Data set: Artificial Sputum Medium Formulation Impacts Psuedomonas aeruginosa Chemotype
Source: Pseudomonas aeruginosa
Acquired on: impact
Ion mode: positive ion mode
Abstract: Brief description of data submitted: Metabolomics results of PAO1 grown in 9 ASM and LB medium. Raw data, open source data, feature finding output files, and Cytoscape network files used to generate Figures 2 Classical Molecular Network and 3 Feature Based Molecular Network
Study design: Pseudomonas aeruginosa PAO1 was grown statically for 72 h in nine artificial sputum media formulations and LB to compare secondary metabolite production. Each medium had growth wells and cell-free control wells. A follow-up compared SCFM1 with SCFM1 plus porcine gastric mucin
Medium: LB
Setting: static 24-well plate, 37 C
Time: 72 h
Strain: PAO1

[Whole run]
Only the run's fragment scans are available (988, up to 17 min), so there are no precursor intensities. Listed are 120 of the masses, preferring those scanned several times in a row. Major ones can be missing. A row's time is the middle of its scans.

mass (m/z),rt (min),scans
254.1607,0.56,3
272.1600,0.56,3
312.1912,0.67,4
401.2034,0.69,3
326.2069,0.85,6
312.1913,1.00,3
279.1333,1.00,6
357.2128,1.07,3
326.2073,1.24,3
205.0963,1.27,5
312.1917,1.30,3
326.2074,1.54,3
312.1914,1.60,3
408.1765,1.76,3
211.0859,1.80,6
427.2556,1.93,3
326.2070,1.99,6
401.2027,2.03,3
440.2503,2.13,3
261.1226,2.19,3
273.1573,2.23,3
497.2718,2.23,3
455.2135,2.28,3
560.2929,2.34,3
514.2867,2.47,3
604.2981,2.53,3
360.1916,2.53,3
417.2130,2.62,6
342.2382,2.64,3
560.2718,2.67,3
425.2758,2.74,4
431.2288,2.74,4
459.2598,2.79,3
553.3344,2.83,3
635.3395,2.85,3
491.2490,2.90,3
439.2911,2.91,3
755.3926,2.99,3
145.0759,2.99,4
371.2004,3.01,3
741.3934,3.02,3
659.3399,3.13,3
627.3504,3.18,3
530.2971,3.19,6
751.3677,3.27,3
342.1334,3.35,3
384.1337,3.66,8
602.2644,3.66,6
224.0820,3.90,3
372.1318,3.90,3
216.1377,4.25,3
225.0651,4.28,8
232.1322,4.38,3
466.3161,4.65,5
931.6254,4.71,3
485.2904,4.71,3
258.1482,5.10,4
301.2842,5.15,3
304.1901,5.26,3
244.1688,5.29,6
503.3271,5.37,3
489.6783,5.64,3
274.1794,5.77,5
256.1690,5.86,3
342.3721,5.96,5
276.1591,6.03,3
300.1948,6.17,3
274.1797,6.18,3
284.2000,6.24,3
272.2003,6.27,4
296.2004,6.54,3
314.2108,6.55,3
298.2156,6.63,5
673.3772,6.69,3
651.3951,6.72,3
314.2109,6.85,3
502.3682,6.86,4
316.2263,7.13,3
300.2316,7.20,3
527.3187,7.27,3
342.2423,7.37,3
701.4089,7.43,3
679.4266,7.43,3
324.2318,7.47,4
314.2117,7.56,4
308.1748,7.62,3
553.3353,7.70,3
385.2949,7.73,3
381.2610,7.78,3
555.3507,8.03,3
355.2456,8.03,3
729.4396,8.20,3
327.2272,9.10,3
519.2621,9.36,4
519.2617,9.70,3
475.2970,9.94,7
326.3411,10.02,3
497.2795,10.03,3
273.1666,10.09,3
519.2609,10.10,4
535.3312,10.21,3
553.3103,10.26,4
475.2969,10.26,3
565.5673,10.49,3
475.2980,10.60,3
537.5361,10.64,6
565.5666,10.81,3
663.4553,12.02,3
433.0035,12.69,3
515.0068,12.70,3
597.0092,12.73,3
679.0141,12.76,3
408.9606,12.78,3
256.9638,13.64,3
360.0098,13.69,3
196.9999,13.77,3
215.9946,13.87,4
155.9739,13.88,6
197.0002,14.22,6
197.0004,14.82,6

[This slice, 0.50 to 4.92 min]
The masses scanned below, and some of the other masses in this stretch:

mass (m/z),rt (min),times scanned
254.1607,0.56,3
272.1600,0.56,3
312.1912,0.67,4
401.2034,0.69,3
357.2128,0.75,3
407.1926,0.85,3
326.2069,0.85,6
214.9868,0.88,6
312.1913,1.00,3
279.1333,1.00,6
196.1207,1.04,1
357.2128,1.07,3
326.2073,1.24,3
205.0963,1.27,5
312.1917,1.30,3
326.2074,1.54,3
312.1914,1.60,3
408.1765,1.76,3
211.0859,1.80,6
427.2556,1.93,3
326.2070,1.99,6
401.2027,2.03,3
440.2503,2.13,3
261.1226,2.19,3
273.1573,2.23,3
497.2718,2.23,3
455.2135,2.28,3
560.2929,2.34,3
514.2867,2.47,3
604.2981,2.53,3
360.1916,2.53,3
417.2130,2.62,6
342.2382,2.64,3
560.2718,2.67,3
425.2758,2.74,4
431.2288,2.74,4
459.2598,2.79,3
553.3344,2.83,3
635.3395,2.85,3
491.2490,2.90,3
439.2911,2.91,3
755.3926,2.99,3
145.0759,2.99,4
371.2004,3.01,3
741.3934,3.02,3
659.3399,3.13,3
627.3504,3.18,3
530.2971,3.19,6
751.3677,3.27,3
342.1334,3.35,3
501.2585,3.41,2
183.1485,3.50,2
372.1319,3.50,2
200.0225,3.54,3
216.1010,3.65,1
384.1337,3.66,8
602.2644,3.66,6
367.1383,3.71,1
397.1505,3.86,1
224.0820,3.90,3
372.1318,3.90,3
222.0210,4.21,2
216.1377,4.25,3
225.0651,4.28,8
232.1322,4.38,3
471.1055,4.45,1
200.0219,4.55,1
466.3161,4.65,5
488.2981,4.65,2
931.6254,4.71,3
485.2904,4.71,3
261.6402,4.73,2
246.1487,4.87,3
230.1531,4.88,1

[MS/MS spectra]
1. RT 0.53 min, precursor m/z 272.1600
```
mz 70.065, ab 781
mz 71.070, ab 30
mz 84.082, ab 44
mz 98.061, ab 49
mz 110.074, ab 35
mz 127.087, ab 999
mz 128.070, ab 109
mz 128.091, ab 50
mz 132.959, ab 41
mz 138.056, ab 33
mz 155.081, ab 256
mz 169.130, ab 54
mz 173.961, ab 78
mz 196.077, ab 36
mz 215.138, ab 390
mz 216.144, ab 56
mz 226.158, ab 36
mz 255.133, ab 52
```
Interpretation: [M+H]+ of C12H21N3O4; a weak lead is Gly-Pro-Val, CC(C)C(NC(=O)C1CCCN1C(=O)CN)C(=O)O or something close to it. Likely class: Polypeptides.
Peak formulas, by exact mass: 255.133 C12H19N2O4+ (NH3 lost) | 215.138 C10H19N2O3+ (C2H3NO lost) | 155.081 C7H11N2O2+ | 128.070 C6H10NO2+ | 127.087 C6H11N2O+ | 98.061 C5H8NO+ | 70.065 C4H8N+

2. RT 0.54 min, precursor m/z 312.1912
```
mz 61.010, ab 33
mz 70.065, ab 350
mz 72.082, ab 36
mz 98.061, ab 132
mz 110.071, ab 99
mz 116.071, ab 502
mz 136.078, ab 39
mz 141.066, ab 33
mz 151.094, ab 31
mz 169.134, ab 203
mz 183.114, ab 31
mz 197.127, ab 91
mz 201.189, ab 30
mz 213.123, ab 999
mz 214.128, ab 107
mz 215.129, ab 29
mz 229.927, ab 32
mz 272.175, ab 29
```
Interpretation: [M+H]+ of C15H25N3O4; a weak lead is Val-pro-pro, CC(C)C(N)C(=O)N1CCCC1C(=O)N1CCCC1C(=O)O or something close to it. This scan alone may not settle the call.
Peak formulas, by exact mass: 213.123 C10H17N2O3+ (C5H9NO lost) | 116.071 C5H10NO2+ | 110.071 C5H8N3+ | 98.061 C5H8NO+ | 70.065 C4H8N+

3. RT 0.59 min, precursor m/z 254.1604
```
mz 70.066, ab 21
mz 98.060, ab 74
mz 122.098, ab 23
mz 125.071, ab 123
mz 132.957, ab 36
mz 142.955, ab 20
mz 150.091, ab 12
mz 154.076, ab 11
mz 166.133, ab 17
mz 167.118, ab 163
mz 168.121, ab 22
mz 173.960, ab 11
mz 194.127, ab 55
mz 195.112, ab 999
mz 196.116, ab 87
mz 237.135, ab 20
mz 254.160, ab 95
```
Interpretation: [M+H]+ of C11H19N5O2; a weak lead is Verpacamide A, NC(N)=NCCCC1NC(=O)C2CCCN2C1=O or something close to it. Likely class: Carboxylic acids and derivatives.
Peak formulas, by exact mass: 254.160 precursor | 195.112 C10H15N2O2+ (CH5N3 lost) | 194.127 C10H16N3O+ (CH4N2O lost) | 167.118 C9H15N2O+ (C2H5N3O lost) | 125.071 C6H9N2O+ | 98.060 C5H8NO+

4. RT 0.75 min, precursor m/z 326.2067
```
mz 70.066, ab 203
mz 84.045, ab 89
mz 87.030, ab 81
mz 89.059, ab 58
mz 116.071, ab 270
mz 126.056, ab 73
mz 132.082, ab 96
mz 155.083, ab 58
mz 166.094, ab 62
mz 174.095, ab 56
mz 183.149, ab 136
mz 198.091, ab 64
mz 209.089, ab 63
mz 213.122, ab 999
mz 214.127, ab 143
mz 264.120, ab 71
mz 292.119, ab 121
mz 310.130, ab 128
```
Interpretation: C16H28N3O4+; most likely C16H27N3O4 as [M+H]+. No structure assigned.
Ranked candidates for C16H27N3O4 [M+H]+: Ile-Pro-Pro, CCC(C)C(N)C(=O)N1CCCC1C(=O)N1CCCC1C(=O)O (0.35) | Leu-Pro-Pro, CC(C)CC(N)C(=O)N1CCCC1C(=O)N1CCCC1C(=O)O (0.30) | not listed (0.35)
Peak formulas, by exact mass: 213.122 C10H17N2O3+ | 198.091 C13H12NO+ | 183.149 C10H19N2O+ | 116.071 C5H10NO2+ | 84.045 C4H6NO+ | 70.066 C4H8N+

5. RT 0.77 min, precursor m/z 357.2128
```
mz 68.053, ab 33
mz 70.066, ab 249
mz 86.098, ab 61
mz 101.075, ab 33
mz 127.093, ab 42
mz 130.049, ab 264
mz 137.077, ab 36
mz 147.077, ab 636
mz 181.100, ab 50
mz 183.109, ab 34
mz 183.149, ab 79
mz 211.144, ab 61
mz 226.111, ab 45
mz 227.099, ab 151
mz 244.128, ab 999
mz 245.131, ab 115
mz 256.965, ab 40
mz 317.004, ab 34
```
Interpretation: C16H29N4O5+; most likely C16H28N4O5 as [M+H]+. No structure assigned. This scan alone may not settle the call.
Ranked candidates for C16H28N4O5 [M+H]+: Ile-Pro-Gln, CCC(C)C(N)C(=O)N1CCCC1C(=O)NC(CCC(N)=O)C(=O)O (0.09) | Ile-Gln-Pro, CCC(C)C(N)C(=O)NC(CCC(N)=O)C(=O)N1CCCC1C(=O)O (0.03) | not listed (0.88)
Peak formulas, by exact mass: 244.128 C10H18N3O4+ | 211.144 C11H19N2O2+ | 183.149 C10H19N2O+ | 181.100 C14H13+ | 130.049 C5H8NO3+

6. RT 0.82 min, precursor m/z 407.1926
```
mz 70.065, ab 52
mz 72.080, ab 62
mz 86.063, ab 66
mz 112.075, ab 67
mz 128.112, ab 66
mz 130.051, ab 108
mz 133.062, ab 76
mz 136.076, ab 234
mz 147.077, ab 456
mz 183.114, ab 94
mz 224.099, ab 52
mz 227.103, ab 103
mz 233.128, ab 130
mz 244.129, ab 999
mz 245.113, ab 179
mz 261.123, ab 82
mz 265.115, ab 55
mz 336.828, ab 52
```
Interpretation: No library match. No formula scored well. Small ions: 136.076 C8H10NO+, 112.075 C6H10NO+, 70.065 C4H8N+. Often a marker: 136.076 (tyrosine immonium); isomers are possible.

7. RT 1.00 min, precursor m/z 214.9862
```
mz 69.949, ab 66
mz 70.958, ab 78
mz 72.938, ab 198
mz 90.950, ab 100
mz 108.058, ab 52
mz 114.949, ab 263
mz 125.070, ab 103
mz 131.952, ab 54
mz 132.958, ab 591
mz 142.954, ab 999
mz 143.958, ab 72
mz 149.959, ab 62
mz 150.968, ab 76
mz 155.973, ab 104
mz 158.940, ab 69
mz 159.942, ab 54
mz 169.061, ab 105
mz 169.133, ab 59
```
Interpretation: Reads as inorganic or metal-containing ion.

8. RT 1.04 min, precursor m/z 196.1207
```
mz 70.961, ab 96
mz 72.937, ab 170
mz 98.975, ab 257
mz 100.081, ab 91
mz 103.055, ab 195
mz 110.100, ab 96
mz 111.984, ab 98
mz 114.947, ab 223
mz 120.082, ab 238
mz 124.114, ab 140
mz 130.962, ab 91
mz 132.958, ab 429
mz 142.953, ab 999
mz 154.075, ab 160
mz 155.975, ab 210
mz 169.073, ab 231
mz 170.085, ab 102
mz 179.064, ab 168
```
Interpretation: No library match. No formula scored well. Losses from the precursor: C3H6 to 154.075.

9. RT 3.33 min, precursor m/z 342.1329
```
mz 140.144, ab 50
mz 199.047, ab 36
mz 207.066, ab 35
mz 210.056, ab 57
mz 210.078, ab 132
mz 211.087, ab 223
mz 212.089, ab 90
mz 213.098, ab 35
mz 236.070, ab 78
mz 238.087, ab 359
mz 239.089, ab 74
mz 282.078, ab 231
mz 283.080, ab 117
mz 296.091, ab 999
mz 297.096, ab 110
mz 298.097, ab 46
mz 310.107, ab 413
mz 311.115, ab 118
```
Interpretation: C19H20NO5+; most likely C19H19NO5 as [M+H]+. No structure assigned. This scan alone may not settle the call.
Ranked candidates for C19H21NO6 [M+H-H2O]+: Oxodipine, CCOC(=O)C1=C(C)NC(C)=C(C(=O)OC)C1c1cccc2c1OCO2 (0.19) | not listed (0.81)
Peak formulas, by exact mass: 311.115 C18H17NO4+• | 310.107 C18H16NO4+ (CH4O lost) | 296.091 C17H14NO4+ (C2H6O lost) | 236.070 C15H10NO2+

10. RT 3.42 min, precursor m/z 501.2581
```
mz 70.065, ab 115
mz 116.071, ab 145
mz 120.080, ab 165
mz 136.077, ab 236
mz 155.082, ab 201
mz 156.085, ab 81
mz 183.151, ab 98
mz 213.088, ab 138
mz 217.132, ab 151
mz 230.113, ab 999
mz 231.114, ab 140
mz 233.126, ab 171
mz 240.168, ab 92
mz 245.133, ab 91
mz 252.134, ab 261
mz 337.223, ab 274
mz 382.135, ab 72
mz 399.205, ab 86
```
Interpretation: Tentative composition C27H37N2O7+.
Peak formulas, by exact mass: 399.205 C26H27N2O2+ | 252.134 C14H20O4+• | 245.133 C19H17+ | 217.132 C13H17N2O+ | 120.080 C8H10N+ | 70.065 C4H8N+

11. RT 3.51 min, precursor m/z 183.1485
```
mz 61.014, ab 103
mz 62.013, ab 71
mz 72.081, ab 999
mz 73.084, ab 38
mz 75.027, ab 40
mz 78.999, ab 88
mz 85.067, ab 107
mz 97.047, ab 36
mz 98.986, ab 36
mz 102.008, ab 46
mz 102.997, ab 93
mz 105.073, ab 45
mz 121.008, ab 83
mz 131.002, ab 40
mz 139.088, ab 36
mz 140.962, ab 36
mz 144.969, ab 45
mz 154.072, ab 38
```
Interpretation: Tentative composition C10H19N2O+.
Peak formulas, by exact mass: 72.081 C4H10N+

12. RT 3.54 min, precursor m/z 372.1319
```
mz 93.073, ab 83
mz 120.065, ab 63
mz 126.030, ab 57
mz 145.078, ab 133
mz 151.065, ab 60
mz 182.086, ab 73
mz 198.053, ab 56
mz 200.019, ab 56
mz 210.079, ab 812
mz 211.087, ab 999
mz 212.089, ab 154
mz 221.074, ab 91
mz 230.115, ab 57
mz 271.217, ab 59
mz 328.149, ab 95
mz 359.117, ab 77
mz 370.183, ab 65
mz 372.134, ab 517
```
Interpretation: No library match. No formula scored well. Losses from the precursor: C6H10O5 to 210.079. Small ions: 120.065 C4H10NO3+.

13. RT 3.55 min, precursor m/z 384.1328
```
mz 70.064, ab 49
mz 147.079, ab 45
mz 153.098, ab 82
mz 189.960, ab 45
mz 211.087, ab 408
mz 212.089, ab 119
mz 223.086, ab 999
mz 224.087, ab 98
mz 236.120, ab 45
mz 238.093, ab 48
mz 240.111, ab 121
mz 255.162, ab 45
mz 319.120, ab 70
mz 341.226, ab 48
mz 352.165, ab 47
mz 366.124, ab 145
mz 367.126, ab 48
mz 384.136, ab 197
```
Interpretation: C23H18N3O3+; most likely C23H17N3O3 as [M+H]+. No structure assigned.
Peak formulas, by exact mass: 384.136 precursor | 366.124 C23H16N3O2+ (H2O lost) | 223.086 C14H11N2O+ | 211.087 C13H11N2O+

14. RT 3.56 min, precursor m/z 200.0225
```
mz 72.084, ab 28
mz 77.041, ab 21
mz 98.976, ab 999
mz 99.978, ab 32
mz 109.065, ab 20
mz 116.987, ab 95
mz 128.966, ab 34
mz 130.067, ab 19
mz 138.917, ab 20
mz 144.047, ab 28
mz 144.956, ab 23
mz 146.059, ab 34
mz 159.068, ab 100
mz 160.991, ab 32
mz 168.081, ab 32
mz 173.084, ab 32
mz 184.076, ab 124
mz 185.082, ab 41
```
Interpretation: Probably not a sample metabolite as such: calcium adduct ion, CaC6H10NO4+.

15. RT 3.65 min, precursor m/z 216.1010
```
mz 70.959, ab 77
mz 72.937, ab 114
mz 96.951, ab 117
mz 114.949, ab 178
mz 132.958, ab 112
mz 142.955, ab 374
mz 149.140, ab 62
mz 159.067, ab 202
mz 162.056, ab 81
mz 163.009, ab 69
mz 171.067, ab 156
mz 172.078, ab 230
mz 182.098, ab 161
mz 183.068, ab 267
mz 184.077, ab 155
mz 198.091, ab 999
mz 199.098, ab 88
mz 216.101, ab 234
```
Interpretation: C13H14NO2+; most likely C13H13NO2 as [M+H]+. No structure assigned. This scan alone may not settle the call.
Peak formulas, by exact mass: 216.101 precursor | 198.091 C13H12NO+ (H2O lost) | 183.068 C12H9NO+• | 171.067 C11H9NO+• | 159.067 C10H9NO+•

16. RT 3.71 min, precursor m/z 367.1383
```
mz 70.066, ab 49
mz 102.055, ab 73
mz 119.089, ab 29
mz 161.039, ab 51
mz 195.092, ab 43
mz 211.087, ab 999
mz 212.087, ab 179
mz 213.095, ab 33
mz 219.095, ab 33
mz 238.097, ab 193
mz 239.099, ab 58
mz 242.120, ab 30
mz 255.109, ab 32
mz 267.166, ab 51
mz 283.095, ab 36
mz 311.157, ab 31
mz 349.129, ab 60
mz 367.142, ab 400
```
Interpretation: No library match. No formula scored well. Losses from the precursor: C5H7NO3 to 238.097. Small ions: 102.055 C4H8NO2+.

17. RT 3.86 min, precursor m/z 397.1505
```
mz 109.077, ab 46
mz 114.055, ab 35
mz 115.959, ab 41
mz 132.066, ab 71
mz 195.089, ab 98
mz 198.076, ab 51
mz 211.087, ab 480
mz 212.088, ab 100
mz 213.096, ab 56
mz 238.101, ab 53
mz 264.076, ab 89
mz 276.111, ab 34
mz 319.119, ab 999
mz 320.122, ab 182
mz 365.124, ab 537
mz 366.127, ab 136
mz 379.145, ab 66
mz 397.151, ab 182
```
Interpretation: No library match. No formula scored well. Losses from the precursor: CH4O to 365.124. Small ions: 132.066 C5H10NO3+.

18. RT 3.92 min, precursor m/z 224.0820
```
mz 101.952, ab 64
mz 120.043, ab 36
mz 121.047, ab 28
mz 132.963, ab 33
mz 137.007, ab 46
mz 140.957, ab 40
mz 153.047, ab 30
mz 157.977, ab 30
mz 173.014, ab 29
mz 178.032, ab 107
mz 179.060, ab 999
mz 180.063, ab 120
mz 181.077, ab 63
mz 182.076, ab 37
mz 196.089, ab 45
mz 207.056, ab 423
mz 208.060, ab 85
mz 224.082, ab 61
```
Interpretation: [M+H]+ of C13H9N3O, probably phenazine-1-carboxamide, NC(=O)c1cccc2nc3ccccc3nc12. Likely class: Diazanaphthalenes. This scan alone may not settle the call.
Ranked candidates for C13H9N3O [M+H]+: phenazine-1-carboxamide, NC(=O)c1cccc2nc3ccccc3nc12 (0.87) | not listed (0.13)
Peak formulas, by exact mass: 224.082 precursor | 207.056 C13H7N2O+ (NH3 lost) | 179.060 C12H7N2+ (CH3NO lost)

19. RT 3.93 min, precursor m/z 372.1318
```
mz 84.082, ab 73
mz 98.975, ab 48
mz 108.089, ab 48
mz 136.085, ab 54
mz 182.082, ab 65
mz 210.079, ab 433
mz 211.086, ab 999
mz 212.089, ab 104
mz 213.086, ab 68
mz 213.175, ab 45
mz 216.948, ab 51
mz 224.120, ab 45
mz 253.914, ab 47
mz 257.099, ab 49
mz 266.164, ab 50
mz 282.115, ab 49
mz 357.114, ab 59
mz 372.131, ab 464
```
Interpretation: Tentative composition C20H17F3N3O+. This scan alone may not settle the call.
Ranked candidates for C20H16F3N3O [M+H]+: O=C(Nc1cccc(C(F)(F)F)c1)c1ccccc1NCc1ccncc1 (0.29) | not listed (0.71)
Peak formulas, by exact mass: 372.131 precursor | 211.086 C13H11N2O+ | 210.079 C13H10N2O+•

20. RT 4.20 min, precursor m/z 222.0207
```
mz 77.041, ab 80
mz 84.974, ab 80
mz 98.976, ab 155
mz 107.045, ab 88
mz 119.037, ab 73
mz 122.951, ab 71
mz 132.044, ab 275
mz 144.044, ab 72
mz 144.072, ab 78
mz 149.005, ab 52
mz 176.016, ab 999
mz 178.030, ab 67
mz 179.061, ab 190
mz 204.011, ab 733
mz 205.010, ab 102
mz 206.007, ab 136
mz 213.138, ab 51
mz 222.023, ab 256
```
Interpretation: [M+H]+ of C10H7NO3S, probably Aeruginoic acid, O=C(O)c1csc(-c2ccccc2O)n1. Likely class: Azoles.
Ranked candidates for C10H7NO3S [M+H]+: Aeruginoic acid, O=C(O)c1csc(-c2ccccc2O)n1 (0.76) | not listed (0.24)
Peak formulas, by exact mass: 222.023 precursor | 204.011 C10H6NO2S+ (H2O lost) | 176.016 C9H6NOS+ (CH2O2 lost) | 149.005 C8H5OS+ (C2H3NO2 lost) | 144.044 C9H6NO+ (CH2O2S lost) | 132.044 C8H6NO+ (C2H2O2S lost) | 98.976 C3HNOS+• | 84.974 C3HOS+

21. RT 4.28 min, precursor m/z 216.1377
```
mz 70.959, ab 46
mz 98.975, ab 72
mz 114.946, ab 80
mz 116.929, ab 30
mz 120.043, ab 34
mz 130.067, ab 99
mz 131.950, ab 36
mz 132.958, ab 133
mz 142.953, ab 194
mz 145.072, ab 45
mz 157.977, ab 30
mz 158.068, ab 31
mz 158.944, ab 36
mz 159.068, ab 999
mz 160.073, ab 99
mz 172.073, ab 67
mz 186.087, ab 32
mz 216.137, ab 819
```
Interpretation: C14H18NO+; most likely C14H17NO as [M+H]+. No structure assigned.
Ranked candidates for C14H17NO [M+H]+: 4-(butylamino)naphthalen-1-ol, CCCCNc1ccc(O)c2ccccc12 (0.18) | Pseudane V, CCCCCc1cc(=O)c2ccccc2[nH]1 (0.11) | 2-isopentylquinoline-4-one, CC(C)CCc1cc(=O)c2ccccc2[nH]1 (0.04) | not listed (0.67)
Peak formulas, by exact mass: 216.137 precursor | 159.068 C10H9NO+•

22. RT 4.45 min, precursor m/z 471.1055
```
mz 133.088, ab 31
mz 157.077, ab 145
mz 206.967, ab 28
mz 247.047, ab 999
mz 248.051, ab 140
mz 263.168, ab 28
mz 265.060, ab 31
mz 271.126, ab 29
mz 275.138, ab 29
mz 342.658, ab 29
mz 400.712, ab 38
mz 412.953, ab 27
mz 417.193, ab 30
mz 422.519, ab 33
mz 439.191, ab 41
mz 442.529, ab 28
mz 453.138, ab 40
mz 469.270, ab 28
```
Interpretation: Tentative composition C26H16N4NaO4+.
Peak formulas, by exact mass: 247.047 C13H8N2NaO2+

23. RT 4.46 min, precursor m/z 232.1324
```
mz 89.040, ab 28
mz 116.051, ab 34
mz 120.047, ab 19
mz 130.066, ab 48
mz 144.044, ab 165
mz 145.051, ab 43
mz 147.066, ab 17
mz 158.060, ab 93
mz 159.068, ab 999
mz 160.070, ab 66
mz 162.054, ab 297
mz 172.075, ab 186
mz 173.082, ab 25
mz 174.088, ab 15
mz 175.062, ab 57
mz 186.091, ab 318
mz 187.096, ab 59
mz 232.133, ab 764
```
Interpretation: [M+H]+ of C14H17NO2; best candidate, uncertain: 1-hydroxy-2-pentylquinolin-4-one, CCCCCc1cc(=O)c2ccccc2n1O. Likely class: Quinolines and derivatives.
Ranked candidates for C14H17NO2 [M+H]+: 1-hydroxy-2-pentylquinolin-4-one, CCCCCc1cc(=O)c2ccccc2n1O (0.59) | not listed (0.41)
Peak formulas, by exact mass: 232.133 precursor | 186.091 C12H12NO+ (C2H6O lost) | 172.075 C11H10NO+ (C3H8O lost) | 162.054 C9H8NO2+ (C5H10 lost) | 159.068 C10H9NO+• | 158.060 C10H8NO+ (C4H10O lost) | 144.044 C9H6NO+ (C5H12O lost) | 130.066 C9H8N+

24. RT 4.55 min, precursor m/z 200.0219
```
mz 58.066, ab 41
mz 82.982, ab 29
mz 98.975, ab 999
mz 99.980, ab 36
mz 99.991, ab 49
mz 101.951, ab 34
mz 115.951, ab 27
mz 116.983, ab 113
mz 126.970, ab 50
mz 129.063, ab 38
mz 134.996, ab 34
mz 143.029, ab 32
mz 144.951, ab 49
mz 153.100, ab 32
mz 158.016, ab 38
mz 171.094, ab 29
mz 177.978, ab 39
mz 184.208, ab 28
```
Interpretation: Reads as inorganic or metal-containing ion.

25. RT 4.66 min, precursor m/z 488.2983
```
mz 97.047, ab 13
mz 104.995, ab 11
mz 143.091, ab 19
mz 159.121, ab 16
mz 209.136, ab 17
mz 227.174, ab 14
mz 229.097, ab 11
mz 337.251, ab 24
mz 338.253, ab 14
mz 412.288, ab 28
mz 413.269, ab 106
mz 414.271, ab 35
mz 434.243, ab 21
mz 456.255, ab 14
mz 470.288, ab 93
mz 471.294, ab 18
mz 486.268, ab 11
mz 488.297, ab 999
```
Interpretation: [M+Na]+ of C26H43NO6; a weak lead is glycocholic acid, CC(CCC(=O)NCC(=O)O)C1CCC2C3C(O)CC4CC(O)CCC4(C)C3CC(O)C12C or something close to it. Likely class: Steroids and steroid derivatives.
Peak formulas, by exact mass: 488.297 precursor | 470.288 C26H41NNaO5+ (H2O lost) | 413.269 C26H37O4+ | 338.253 C16H36NO6+ | 104.995 C4H2NaO2+

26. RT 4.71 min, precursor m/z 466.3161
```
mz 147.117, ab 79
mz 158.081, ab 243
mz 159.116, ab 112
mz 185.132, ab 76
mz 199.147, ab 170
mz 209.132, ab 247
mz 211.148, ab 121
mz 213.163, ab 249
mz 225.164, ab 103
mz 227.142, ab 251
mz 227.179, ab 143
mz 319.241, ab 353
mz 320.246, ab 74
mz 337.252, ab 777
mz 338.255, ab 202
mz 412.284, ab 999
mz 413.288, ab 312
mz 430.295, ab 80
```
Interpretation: Elutes with scan 25, and the two masses fit one molecule, C26H43NO6, as [M+Na]+ there and [M+H]+ here. Level 2: glycocholic acid | C26H43NO6 | [M+H]+ | CC(CCC(=O)NCC(=O)O)C1CCC2C3C(O)CC4CC(O)CCC4(C)C3CC(O)C12C. Compound class: Lipids and lipid-like molecules / Steroids and steroid derivatives.
Peak formulas, by exact mass: 430.295 C26H40NO4+ (2 H2O lost) | 412.284 C26H38NO3+ (3 H2O lost) | 337.252 C24H33O+ | 319.241 C24H31+ | 227.179 C17H23+ | 227.142 C16H19O+ | 225.164 C17H21+ | 213.163 C16H21+ | 211.148 C16H19+ | 209.132 C16H17+ | 199.147 C15H19+ | 185.132 C14H17+ | 159.116 C12H15+ | 158.081 C7H12NO3+ from *C(C)CCC(=O)NCC(=O)O | 147.117 C11H15+

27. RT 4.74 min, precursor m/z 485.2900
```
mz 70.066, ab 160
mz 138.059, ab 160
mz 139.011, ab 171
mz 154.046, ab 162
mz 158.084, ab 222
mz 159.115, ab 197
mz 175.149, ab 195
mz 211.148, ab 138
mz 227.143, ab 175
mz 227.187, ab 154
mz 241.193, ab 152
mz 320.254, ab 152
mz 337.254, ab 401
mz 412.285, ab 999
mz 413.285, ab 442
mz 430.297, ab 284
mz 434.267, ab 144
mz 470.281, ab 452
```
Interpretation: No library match. No formula scored well.

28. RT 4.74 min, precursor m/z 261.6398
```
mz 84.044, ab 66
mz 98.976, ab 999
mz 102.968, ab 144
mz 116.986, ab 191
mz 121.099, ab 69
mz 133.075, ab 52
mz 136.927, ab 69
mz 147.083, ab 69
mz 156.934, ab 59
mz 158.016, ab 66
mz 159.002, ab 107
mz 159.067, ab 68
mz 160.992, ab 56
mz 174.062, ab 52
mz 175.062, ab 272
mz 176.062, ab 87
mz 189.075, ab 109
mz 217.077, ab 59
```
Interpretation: Reads as inorganic or metal-containing ion. This scan alone may not settle the call.

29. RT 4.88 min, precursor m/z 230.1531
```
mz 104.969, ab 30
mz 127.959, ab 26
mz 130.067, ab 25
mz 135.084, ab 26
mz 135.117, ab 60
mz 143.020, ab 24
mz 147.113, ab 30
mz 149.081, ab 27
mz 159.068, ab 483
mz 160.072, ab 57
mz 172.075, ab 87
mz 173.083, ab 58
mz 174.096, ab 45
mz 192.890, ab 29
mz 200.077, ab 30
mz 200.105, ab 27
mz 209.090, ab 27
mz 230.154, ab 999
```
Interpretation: C15H20NO+; most likely C15H19NO as [M+H]+. No structure assigned. This scan alone may not settle the call.
Ranked candidates for C15H19NO [M+H]+: 2-hexyl-1H-quinolin-4-one, CCCCCCc1cc(=O)c2ccccc2[nH]1 (in silico) (0.10) | not listed (0.90)
Peak formulas, by exact mass: 230.154 precursor | 173.083 C11H11NO+• | 172.075 C11H10NO+ (C4H10 lost) | 159.068 C10H9NO+• | 135.117 C10H15+ (C5H5NO lost)

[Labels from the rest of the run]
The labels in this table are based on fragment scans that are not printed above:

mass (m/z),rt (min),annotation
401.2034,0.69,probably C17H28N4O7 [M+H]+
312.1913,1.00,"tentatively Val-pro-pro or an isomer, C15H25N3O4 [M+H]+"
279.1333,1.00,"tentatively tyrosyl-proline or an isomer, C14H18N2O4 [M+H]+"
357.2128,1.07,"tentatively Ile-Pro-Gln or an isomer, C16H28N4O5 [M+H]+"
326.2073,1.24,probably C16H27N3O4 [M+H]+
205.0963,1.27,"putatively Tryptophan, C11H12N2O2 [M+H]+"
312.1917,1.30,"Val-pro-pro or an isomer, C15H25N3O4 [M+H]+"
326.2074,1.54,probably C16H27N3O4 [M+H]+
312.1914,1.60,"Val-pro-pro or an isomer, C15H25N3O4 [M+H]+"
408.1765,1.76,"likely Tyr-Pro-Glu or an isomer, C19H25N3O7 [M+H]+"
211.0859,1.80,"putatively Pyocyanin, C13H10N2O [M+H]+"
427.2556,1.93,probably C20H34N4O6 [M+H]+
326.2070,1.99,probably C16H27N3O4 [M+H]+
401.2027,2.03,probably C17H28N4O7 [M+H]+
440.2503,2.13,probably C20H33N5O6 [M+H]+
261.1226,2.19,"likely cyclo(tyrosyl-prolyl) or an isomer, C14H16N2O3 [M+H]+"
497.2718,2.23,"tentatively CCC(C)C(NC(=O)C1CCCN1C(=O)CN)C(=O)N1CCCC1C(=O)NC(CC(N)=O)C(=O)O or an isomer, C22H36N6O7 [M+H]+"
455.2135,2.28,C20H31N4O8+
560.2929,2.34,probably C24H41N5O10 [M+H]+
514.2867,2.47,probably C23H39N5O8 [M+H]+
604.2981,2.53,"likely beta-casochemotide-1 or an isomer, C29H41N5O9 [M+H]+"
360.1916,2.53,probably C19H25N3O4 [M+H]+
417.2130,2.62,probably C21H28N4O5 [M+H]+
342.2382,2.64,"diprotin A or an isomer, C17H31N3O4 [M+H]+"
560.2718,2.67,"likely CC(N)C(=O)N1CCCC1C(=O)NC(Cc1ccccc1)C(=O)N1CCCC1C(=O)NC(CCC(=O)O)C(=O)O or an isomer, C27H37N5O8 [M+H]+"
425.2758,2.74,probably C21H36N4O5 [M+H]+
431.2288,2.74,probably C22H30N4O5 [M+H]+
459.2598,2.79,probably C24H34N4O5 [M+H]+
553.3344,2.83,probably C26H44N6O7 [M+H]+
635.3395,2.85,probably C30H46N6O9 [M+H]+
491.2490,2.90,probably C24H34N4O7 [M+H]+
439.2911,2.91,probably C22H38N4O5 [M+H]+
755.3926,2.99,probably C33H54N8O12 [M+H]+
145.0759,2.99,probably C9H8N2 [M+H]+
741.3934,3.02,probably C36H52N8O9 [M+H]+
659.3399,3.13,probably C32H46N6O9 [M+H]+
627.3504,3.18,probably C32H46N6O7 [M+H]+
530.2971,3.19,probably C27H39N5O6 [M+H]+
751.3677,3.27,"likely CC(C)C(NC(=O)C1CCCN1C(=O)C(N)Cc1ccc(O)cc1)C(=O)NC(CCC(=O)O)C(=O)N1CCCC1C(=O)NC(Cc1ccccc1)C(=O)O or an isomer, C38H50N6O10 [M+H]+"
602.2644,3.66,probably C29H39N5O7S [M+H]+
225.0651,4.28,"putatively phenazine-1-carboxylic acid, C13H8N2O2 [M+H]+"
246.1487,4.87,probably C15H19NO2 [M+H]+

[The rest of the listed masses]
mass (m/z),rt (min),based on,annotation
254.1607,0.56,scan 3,"tentatively Verpacamide A or an isomer, C11H19N5O2 [M+H]+"
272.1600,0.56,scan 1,"tentatively Gly-Pro-Val or an isomer, C12H21N3O4 [M+H]+"
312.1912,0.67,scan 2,"tentatively Val-pro-pro or an isomer, C15H25N3O4 [M+H]+"
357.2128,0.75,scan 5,probably C16H28N4O5 [M+H]+
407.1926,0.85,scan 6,unlabelled
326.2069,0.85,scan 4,probably C16H27N3O4 [M+H]+
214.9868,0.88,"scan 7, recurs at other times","probably an inorganic or metal-containing ion (perhaps background, or a peak's tail)"
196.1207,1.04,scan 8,unlabelled
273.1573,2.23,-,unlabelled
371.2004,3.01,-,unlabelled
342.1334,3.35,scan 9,probably C19H19NO5 [M+H]+
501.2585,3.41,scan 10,tentatively C27H37N2O7+
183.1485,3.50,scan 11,tentatively C10H19N2O+
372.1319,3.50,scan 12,unlabelled
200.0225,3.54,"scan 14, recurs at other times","probably a calcium adduct ion (perhaps background, or a peak's tail)"
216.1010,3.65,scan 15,probably C13H13NO2 [M+H]+
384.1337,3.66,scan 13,probably C23H17N3O3 [M+H]+
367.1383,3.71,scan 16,unlabelled
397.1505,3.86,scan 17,unlabelled
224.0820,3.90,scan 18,"likely phenazine-1-carboxamide, C13H9N3O [M+H]+"
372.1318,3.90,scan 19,tentatively C20H17F3N3O+
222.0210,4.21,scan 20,"likely Aeruginoic acid, C10H7NO3S [M+H]+"
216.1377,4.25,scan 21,probably C14H17NO [M+H]+
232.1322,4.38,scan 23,"tentatively 1-hydroxy-2-pentylquinolin-4-one, C14H17NO2 [M+H]+"
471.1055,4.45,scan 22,tentatively C26H16N4NaO4+
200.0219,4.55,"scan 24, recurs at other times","probably an inorganic or metal-containing ion (perhaps background, or a peak's tail)"
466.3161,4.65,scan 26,"putatively glycocholic acid, C26H43NO6 [M+H]+"
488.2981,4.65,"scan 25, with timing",probably [M+Na]+ of the molecule that gives 466.3161 (putatively glycocholic acid)
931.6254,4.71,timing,probably [2M+H]+ of the molecule that gives 466.3161 (putatively glycocholic acid)
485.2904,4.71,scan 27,unlabelled
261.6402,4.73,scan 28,probably an inorganic or metal-containing ion
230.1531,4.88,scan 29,probably C15H19NO [M+H]+

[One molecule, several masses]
- At 4.65 min, 3 masses probably come from one molecule, putatively glycocholic acid (C26H43NO6): 466.3161 [M+H]+, 488.2981 [M+Na]+ and 931.6254 [2M+H]+.